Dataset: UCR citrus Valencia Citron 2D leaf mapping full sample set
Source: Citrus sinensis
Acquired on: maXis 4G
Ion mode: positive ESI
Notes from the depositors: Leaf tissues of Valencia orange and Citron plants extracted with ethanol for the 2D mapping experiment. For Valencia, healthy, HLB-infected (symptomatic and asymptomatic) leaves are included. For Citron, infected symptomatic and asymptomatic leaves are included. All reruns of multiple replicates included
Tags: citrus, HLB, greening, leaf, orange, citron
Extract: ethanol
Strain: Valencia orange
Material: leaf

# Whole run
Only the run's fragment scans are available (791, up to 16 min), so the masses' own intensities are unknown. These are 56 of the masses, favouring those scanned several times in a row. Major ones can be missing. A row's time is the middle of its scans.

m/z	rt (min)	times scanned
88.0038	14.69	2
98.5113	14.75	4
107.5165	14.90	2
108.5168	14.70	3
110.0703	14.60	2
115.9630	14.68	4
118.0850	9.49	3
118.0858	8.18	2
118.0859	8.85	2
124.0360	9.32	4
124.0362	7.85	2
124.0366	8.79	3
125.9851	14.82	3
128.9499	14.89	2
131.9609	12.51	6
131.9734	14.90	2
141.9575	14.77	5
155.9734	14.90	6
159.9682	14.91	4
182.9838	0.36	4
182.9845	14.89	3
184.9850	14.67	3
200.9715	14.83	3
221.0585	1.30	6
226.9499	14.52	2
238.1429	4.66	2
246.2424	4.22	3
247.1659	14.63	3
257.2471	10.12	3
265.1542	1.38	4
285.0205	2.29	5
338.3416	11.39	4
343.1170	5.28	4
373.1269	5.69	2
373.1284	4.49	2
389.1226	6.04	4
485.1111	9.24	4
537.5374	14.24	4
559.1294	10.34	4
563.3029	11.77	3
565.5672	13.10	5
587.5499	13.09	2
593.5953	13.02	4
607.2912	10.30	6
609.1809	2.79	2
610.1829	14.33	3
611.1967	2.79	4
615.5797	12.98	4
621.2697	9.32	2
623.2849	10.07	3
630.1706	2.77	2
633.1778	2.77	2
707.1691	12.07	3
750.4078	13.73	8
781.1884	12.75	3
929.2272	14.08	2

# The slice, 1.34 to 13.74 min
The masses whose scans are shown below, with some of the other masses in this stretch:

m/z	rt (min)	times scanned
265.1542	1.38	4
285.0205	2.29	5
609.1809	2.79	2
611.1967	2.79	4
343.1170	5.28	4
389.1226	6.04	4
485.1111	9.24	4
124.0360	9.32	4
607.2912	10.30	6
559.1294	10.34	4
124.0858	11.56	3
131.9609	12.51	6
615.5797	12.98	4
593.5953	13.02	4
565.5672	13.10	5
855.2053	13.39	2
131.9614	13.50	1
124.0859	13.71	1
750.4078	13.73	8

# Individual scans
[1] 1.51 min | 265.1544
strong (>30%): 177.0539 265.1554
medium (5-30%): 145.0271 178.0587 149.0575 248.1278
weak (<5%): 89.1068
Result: Putatively Feruloylputrescine (C14H20N2O3, [M+H]+): COc1cc(C=CC(=O)NCCCCN)ccc1O.
Annotated peaks:
- m/z 89.1068 C4H13N2+ from *NCCCCN
- m/z 145.0271 C9H5O2+
- m/z 177.0539 C10H9O3+ feruloyl acylium
- m/z 248.1278 C14H18NO3+
- m/z 265.1554 precursor

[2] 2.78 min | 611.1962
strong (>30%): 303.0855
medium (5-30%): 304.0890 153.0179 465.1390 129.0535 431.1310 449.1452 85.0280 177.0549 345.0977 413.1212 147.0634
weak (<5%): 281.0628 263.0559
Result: Neutral formula C28H34O15 ([M+H]+); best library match Hesperidin, SMILES COc1ccc(C2CC(=O)c3c(O)cc(OC4OC(COC5OC(C)C(O)C(O)C5O)C(O)C(O)C4O)cc3O2)cc1O. Ambiguous: 7-[(2-O-alpha-L-Rhamnopyranosyl-beta-D-glucopyranosyl)oxy]-4',5-dihydroxy-3'-methoxyflavanone (COc1cc(C2CC(=O)c3c(O)cc(OC4OC(CO)C(O)C(O)C4OC4OC(C)C(O)C(O)C4O)cc3O2)ccc1O) fits too.
Annotated peaks:
- m/z 85.0280 C4H5O2+
- m/z 129.0535 C6H9O3+
- m/z 147.0634 C6H11O4+
- m/z 153.0179 C7H5O4+
- m/z 177.0549 C10H9O3+
- m/z 263.0559 C13H11O6+
- m/z 303.0855 C16H15O6+
- m/z 345.0977 C18H17O7+
- m/z 413.1212 C22H21O8+
- m/z 431.1310 C22H23O9+
- m/z 449.1452 C22H25O10+
- m/z 465.1390 C22H25O11+

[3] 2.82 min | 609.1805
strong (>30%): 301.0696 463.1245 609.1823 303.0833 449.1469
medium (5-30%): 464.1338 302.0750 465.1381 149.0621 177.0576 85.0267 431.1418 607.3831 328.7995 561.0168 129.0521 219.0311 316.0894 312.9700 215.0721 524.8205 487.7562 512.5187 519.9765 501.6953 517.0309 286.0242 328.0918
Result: The ion is C28H33O15+.
Annotated peaks:
- m/z 301.0696 C16H13O6+
- m/z 303.0833 C16H15O6+
- m/z 463.1245 C22H23O11+
- m/z 465.1381 C22H25O11+
- m/z 609.1823 precursor

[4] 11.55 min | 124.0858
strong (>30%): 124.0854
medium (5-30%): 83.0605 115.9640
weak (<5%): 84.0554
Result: The ion is C6H10N3+.
Annotated peaks:
- m/z 83.0605 C4H7N2+
- m/z 84.0554 C3H6N3+
- m/z 124.0854 precursor

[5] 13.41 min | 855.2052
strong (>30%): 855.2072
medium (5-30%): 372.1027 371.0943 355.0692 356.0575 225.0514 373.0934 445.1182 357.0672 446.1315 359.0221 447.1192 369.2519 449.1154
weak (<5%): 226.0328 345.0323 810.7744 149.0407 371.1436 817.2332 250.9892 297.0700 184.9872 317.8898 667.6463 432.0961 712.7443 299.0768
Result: Best ion formula, uncertain: C42H40NaO18+. This scan alone may not settle the call.
Annotated peaks:
- m/z 225.0514 C12H10NaO3+
- m/z 299.0768 C13H15O8+
- m/z 855.2072 precursor

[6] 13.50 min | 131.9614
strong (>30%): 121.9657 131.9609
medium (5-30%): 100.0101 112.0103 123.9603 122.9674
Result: Reads as inorganic or metal-containing ion.

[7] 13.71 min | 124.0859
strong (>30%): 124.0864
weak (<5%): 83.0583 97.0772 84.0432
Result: The ion is C6H10N3+. This scan alone may not settle the call.

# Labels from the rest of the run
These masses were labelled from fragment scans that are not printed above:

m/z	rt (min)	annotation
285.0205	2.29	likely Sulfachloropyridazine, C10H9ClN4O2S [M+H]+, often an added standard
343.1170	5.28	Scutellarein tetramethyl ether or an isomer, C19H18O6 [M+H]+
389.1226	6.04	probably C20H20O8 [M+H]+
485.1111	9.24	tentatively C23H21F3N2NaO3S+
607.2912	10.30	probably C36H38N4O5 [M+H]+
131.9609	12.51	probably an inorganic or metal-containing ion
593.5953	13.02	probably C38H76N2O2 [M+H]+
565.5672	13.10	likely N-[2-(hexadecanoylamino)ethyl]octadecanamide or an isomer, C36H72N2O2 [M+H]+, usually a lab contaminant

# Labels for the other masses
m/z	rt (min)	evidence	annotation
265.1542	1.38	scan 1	putatively Feruloylputrescine, C14H20N2O3 [M+H]+
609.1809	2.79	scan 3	C28H33O15+
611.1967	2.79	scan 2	putatively Hesperidin or an isomer, C28H34O15 [M+H]+
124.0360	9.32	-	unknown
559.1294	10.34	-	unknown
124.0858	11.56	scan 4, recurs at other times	C6H10N3+ (perhaps background, or a peak's tail)
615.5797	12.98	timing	probably [M+Na]+ of the molecule that gives 593.5953 (C38H76N2O2)
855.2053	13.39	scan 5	tentatively C42H40NaO18+
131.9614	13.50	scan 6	probably an inorganic or metal-containing ion
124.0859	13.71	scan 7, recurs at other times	probably C6H10N3+ (perhaps background, or a peak's tail)
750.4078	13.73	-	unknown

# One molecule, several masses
- At 13.02 min, 2 masses probably come from one molecule, C38H76N2O2: 593.5953 [M+H]+ and 615.5797 [M+Na]+.